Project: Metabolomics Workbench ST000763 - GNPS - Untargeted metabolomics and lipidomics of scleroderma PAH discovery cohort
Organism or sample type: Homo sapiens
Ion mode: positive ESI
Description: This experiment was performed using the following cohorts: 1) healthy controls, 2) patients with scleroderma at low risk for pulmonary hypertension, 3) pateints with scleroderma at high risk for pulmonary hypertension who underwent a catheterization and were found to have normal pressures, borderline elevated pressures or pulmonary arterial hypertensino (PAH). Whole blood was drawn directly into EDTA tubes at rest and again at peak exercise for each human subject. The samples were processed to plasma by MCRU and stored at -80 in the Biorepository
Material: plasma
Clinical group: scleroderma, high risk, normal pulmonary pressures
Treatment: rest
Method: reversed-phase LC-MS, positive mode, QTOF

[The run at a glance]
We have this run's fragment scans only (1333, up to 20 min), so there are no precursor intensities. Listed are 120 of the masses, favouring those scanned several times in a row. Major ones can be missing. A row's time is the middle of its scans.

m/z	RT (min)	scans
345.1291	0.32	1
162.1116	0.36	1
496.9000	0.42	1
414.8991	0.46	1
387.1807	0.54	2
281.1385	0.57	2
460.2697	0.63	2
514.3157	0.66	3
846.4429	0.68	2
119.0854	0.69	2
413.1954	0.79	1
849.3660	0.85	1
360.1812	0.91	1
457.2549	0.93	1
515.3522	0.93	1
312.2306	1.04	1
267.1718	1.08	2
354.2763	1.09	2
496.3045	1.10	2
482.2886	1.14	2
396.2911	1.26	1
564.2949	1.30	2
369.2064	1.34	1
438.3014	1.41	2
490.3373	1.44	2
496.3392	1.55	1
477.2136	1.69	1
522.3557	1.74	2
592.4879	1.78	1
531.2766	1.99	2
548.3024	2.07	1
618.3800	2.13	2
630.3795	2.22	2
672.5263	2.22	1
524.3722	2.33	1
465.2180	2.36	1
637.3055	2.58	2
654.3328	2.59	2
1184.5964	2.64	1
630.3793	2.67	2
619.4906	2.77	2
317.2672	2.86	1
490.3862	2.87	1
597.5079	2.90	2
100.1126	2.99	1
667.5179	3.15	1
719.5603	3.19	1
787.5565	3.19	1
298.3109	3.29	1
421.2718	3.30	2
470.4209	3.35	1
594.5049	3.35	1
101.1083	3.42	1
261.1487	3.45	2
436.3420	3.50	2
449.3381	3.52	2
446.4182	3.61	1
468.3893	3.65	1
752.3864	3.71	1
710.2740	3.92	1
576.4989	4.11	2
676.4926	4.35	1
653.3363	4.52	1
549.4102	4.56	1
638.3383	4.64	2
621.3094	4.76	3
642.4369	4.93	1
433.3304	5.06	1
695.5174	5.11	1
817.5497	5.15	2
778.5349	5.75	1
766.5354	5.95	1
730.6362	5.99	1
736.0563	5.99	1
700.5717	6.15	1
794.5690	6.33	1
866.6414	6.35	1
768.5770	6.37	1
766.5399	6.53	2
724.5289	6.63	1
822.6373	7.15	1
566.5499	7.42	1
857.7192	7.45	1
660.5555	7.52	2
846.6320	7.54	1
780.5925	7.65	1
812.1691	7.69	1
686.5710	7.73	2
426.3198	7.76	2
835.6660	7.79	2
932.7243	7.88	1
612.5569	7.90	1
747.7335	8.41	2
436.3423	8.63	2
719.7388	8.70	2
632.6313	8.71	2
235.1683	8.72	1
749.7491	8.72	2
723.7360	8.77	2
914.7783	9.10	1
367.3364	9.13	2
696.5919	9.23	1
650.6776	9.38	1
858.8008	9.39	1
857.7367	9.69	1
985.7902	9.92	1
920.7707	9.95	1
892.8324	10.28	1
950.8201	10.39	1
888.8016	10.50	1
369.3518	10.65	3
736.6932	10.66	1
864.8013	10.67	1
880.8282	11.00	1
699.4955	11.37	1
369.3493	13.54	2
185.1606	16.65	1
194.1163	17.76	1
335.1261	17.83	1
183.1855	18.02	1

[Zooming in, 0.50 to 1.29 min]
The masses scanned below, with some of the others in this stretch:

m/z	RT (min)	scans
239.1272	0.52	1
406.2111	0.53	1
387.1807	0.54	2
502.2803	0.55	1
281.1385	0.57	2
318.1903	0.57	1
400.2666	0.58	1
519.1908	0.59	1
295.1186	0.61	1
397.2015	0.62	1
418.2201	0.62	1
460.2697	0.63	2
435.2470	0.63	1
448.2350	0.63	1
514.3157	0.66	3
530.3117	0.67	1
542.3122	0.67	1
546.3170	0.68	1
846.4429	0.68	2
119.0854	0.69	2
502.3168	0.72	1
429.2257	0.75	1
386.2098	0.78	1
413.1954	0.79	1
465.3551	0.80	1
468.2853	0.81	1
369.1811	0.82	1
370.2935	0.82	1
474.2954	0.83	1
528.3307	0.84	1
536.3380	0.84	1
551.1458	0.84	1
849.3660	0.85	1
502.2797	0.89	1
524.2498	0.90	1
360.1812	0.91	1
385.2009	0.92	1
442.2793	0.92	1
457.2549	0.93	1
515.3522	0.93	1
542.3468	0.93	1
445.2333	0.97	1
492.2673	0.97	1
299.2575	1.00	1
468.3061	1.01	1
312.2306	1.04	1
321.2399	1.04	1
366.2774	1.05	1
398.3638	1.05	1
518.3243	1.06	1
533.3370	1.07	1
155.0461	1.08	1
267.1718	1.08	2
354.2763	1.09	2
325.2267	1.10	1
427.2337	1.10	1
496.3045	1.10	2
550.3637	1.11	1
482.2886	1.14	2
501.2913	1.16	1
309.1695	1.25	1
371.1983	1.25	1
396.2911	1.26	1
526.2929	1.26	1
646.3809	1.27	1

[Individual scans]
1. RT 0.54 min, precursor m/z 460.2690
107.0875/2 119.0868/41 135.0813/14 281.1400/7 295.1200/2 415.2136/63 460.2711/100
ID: Best ion formula, uncertain: C26H38NO6+. Confidence 0.59.
Peak formulas, by exact mass:
m/z 119.0868 C9H11+
m/z 135.0813 C9H11O+
m/z 281.1400 C15H21O5+ (loss of C11H17NO)
m/z 415.2136 C24H31O6+ (loss of C2H7N)
m/z 460.2711 C26H38NO6+ (precursor)

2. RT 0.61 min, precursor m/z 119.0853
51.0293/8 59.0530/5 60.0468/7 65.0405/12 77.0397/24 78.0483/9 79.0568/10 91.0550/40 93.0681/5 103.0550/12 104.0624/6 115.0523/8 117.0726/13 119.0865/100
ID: Best ion formula, uncertain: C9H11+. Possibly formed in the source. Confidence 0.90.
Peak formulas, by exact mass:
m/z 77.0397 C6H5+ (loss of C3H6)
m/z 91.0550 C7H7+ (loss of C2H4)
m/z 103.0550 C8H7+ (loss of CH4)
m/z 104.0624 C8H8+•
m/z 119.0865 C9H11+ (precursor)

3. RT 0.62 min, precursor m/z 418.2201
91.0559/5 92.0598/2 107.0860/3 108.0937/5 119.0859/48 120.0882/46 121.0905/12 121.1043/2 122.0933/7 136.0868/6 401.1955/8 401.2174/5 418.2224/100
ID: Losses from the precursor: NH3 to 401.1955. Fragments with one fitting formula: 136.0868 C7H10N3+, 119.0859 C9H11+, 107.0860 C8H11+.

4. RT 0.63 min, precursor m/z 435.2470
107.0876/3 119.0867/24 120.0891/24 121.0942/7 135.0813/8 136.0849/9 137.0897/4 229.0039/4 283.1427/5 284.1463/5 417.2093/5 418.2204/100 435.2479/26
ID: Losses from the precursor: NH3 to 418.2204. Fragments with one fitting formula: 135.0813 C9H11O+, 119.0867 C9H11+.

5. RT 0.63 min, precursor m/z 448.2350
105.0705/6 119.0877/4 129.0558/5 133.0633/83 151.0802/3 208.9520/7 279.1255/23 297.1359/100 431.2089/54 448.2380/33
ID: Losses from the precursor: NH3 to 431.2089. Fragments with one fitting formula: 129.0558 C6H9O3+, 105.0705 C8H9+.

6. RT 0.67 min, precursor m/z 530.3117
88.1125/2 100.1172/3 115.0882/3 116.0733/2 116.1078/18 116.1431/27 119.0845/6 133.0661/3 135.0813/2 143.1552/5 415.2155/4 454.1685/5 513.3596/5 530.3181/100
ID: Fragments with one fitting formula: 143.1552 C8H19N2+, 135.0813 C9H11O+, 116.1431 C7H18N+, 116.1078 C6H14NO+, 88.1125 C5H14N+.

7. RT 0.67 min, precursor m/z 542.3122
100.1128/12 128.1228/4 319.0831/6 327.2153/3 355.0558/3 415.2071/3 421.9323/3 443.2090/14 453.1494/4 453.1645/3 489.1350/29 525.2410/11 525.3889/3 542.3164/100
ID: Fragments with one fitting formula: 100.1128 C6H14N+.

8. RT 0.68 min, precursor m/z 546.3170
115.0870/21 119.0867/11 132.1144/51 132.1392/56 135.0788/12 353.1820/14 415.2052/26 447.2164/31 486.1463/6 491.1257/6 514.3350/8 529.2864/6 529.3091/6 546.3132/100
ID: Fragments with one fitting formula: 132.1392 C7H18NO+, 132.1144 C5H14N3O+, 119.0867 C9H11+, 115.0870 C5H11N2O+.

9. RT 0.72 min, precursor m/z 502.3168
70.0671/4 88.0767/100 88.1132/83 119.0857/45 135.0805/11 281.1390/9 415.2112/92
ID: Ranked ion formulas (unconfirmed): C29H44NO6+, score 0.68. Under C29H44NO6+: assigned product ions: 415.2112 C24H31O6+, 281.1390 C15H21O5+, 135.0805 C9H11O+, 119.0857 C9H11+.

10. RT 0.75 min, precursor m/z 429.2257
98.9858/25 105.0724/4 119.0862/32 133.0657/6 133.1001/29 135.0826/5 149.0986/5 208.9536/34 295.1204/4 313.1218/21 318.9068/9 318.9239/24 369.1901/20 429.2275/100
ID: Best ion formula, uncertain: C25H33O6+. A better scan would help confirm this.

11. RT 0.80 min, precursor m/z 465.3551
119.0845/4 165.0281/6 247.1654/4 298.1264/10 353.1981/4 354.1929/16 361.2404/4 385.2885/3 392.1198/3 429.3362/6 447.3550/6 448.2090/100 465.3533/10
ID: Best ion formula, uncertain: C28H49O5+. A better scan would help confirm this. Some main peaks are unassigned, so the spectrum may be mixed.

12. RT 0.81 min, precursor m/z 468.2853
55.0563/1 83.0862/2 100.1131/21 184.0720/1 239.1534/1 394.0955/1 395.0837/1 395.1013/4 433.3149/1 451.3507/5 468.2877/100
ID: Ranked ion formulas (unconfirmed): C27H38N3O4+, score 0.09. Fragments with one fitting formula: 100.1131 C6H14N+, 83.0862 C6H11+.

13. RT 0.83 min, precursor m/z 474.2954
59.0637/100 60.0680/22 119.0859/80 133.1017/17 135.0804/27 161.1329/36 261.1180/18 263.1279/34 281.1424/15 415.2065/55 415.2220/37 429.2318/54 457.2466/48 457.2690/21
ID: Losses from the precursor: NH3 to 457.2690, C3H9N to 415.2220. Fragments with one fitting formula: 161.1329 C12H17+, 133.1017 C10H13+, 119.0859 C9H11+.

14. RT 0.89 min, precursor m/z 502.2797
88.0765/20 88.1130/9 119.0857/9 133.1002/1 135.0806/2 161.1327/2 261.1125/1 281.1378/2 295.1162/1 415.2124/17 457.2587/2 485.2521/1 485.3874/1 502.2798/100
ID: Ranked ion formulas (unconfirmed): C28H40NO7+, score 0.51. Under C28H40NO7+: fragments: 457.2587 C27H37O6+, 415.2124 C24H31O6+, 281.1378 C15H21O5+, 261.1125 C15H17O4+, 161.1327 C12H17+, 135.0806 C9H11O+, 119.0857 C9H11+. Losses from the precursor: CH3NO to 457.2587.

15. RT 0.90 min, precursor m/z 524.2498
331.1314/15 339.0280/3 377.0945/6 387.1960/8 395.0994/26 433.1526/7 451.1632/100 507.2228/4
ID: Unknown.

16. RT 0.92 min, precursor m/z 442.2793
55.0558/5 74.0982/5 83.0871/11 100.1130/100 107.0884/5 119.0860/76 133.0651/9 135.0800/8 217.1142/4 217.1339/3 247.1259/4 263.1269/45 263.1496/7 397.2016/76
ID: Fragments with one fitting formula: 119.0860 C9H11+, 100.1130 C6H14N+.

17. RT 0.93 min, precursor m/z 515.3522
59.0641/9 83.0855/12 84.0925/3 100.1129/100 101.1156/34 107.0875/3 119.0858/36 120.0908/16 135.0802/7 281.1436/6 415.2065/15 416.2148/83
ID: Fragments with one fitting formula: 119.0858 C9H11+, 100.1129 C6H14N+, 83.0855 C6H11+.

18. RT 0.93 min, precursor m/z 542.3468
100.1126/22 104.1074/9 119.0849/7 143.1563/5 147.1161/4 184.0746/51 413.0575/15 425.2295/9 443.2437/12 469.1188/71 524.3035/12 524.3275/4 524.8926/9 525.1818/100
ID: Fragments with one fitting formula: 104.1074 C5H14NO+, 100.1126 C6H14N+.

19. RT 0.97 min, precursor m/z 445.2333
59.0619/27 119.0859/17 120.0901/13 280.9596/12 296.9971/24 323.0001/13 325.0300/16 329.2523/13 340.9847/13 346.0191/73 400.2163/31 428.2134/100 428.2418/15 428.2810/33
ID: Fragments with one fitting formula: 119.0859 C9H11+.

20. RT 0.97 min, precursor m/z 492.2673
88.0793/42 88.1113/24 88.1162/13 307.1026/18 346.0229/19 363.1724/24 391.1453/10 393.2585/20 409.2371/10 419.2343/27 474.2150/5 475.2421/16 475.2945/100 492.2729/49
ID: Losses from the precursor: NH3 to 475.2421. Fragments with one fitting formula: 88.1113 C5H14N+.

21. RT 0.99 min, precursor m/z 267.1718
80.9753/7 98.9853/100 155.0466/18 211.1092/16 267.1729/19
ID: Tributyl phosphate, CCCCOP(=O)(OCCCC)OCCCC; C12H27O4P, [M+H]+. No standard was run. Confidence 0.92. Class: Organic phosphoric acids and derivatives.
Structure candidates for C12H27O4P [M+H]+, most likely first:
Tributyl phosphate, CCCCOP(=O)(OCCCC)OCCCC: 92%
something else: 8%
Peak formulas, by exact mass:
m/z 98.9853 H4O4P+ (loss of C12H24)
m/z 155.0466 C4H12O4P+ (loss of C8H16)
m/z 211.1092 C8H20O4P+ (*OP(=O)(OCCCC)OCCCC)
m/z 267.1729 C12H28O4P+ (precursor)

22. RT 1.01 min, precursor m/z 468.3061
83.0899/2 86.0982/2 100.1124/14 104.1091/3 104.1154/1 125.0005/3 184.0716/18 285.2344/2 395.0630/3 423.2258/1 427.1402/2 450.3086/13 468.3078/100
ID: Ion formula C22H47NO7P+; adduct and structure open. A better scan would help confirm this.

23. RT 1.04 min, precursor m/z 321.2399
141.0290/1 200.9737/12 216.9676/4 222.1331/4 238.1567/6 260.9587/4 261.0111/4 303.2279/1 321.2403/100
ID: Ion formula C18H34NaO3+; adduct and structure open. This ion alone may not settle the call.

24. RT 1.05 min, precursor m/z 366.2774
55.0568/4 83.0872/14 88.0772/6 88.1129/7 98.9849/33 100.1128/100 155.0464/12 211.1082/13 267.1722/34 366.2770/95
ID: Best ion formula, uncertain: C18H41NO4P+. Confidence 0.69. Class: Organic phosphoric acids and derivatives.
Peak formulas, by exact mass:
m/z 88.1129 C5H14N+
m/z 98.9849 H4O4P+
m/z 100.1128 C6H14N+
m/z 155.0464 C4H12O4P+
m/z 267.1722 C12H28O4P+ (loss of C6H13N)
m/z 366.2770 C18H41NO4P+ (precursor)

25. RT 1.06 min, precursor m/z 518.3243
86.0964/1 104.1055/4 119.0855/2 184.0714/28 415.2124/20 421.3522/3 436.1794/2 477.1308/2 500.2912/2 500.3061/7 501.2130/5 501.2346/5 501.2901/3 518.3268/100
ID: Best ion formula, uncertain: C26H49NO7P+. A better scan would help confirm this.

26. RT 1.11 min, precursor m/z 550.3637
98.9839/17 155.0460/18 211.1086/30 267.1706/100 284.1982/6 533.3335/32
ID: Elutes with scan 21, and together they fit one molecule, C12H27O4P, as [M+H]+ there and [2M+NH4]+ here. The ion is then C24H58NO8P2+.

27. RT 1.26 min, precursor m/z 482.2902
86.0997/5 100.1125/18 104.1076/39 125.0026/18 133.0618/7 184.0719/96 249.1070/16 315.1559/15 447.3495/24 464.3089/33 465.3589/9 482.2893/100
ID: Fragments with one fitting formula: 104.1076 C5H14NO+, 100.1125 C6H14N+. Possible markers: 104.1076 (choline).

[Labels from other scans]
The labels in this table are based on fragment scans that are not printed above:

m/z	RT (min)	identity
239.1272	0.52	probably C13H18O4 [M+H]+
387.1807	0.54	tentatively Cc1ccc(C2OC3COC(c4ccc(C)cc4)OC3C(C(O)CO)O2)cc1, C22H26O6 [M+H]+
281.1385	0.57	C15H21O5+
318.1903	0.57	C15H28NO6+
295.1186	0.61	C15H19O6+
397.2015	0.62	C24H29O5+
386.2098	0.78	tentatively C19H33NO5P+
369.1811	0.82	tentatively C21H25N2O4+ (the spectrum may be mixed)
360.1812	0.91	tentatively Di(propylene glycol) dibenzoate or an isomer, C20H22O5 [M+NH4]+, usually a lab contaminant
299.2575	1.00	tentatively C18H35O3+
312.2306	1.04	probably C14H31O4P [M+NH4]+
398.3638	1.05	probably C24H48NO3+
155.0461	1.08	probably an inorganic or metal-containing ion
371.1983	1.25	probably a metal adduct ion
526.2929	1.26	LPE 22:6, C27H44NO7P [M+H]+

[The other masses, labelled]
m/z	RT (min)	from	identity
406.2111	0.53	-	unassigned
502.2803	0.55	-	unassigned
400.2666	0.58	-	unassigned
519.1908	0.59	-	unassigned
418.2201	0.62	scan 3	unassigned
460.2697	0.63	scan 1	tentatively C26H38NO6+
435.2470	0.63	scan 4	unassigned
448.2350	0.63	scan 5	unassigned
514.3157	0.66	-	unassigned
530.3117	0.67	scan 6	unassigned
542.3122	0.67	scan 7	unassigned
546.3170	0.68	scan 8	unassigned
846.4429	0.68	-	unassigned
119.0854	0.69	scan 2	tentatively C9H11+
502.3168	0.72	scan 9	unassigned
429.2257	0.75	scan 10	tentatively C25H33O6+
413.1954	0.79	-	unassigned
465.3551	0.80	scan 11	tentatively C28H49O5+ (the spectrum may be mixed)
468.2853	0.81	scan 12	unassigned
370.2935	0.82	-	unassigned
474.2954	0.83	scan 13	unassigned
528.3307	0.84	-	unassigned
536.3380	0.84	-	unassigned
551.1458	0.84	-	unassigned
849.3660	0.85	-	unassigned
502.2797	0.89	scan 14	unassigned
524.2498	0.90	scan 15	unassigned
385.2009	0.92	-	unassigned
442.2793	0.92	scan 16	unassigned
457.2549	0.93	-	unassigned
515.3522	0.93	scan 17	unassigned
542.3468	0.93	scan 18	unassigned
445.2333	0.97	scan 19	unassigned
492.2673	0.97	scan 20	unassigned
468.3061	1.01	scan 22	probably C22H47NO7P+
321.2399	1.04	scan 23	probably C18H34NaO3+
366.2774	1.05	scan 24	tentatively C18H41NO4P+
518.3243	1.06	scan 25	tentatively C26H49NO7P+
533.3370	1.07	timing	probably [2M+H]+ of the molecule that gives 267.1718 (Tributyl phosphate), usually a lab contaminant
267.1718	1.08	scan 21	Tributyl phosphate, C12H27O4P [M+H]+, usually a lab contaminant
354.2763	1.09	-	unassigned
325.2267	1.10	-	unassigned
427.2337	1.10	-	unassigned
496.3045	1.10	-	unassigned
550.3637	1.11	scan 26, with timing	probably [2M+NH4]+ of the molecule that gives 267.1718 (Tributyl phosphate), usually a lab contaminant
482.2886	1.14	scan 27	unassigned
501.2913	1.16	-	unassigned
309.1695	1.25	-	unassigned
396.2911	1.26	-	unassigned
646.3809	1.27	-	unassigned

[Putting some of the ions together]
- At 1.08 min, 3 masses probably come from one molecule, Tributyl phosphate (C12H27O4P), usually a lab contaminant: 267.1718 [M+H]+, 533.3370 [2M+H]+ and 550.3637 [2M+NH4]+.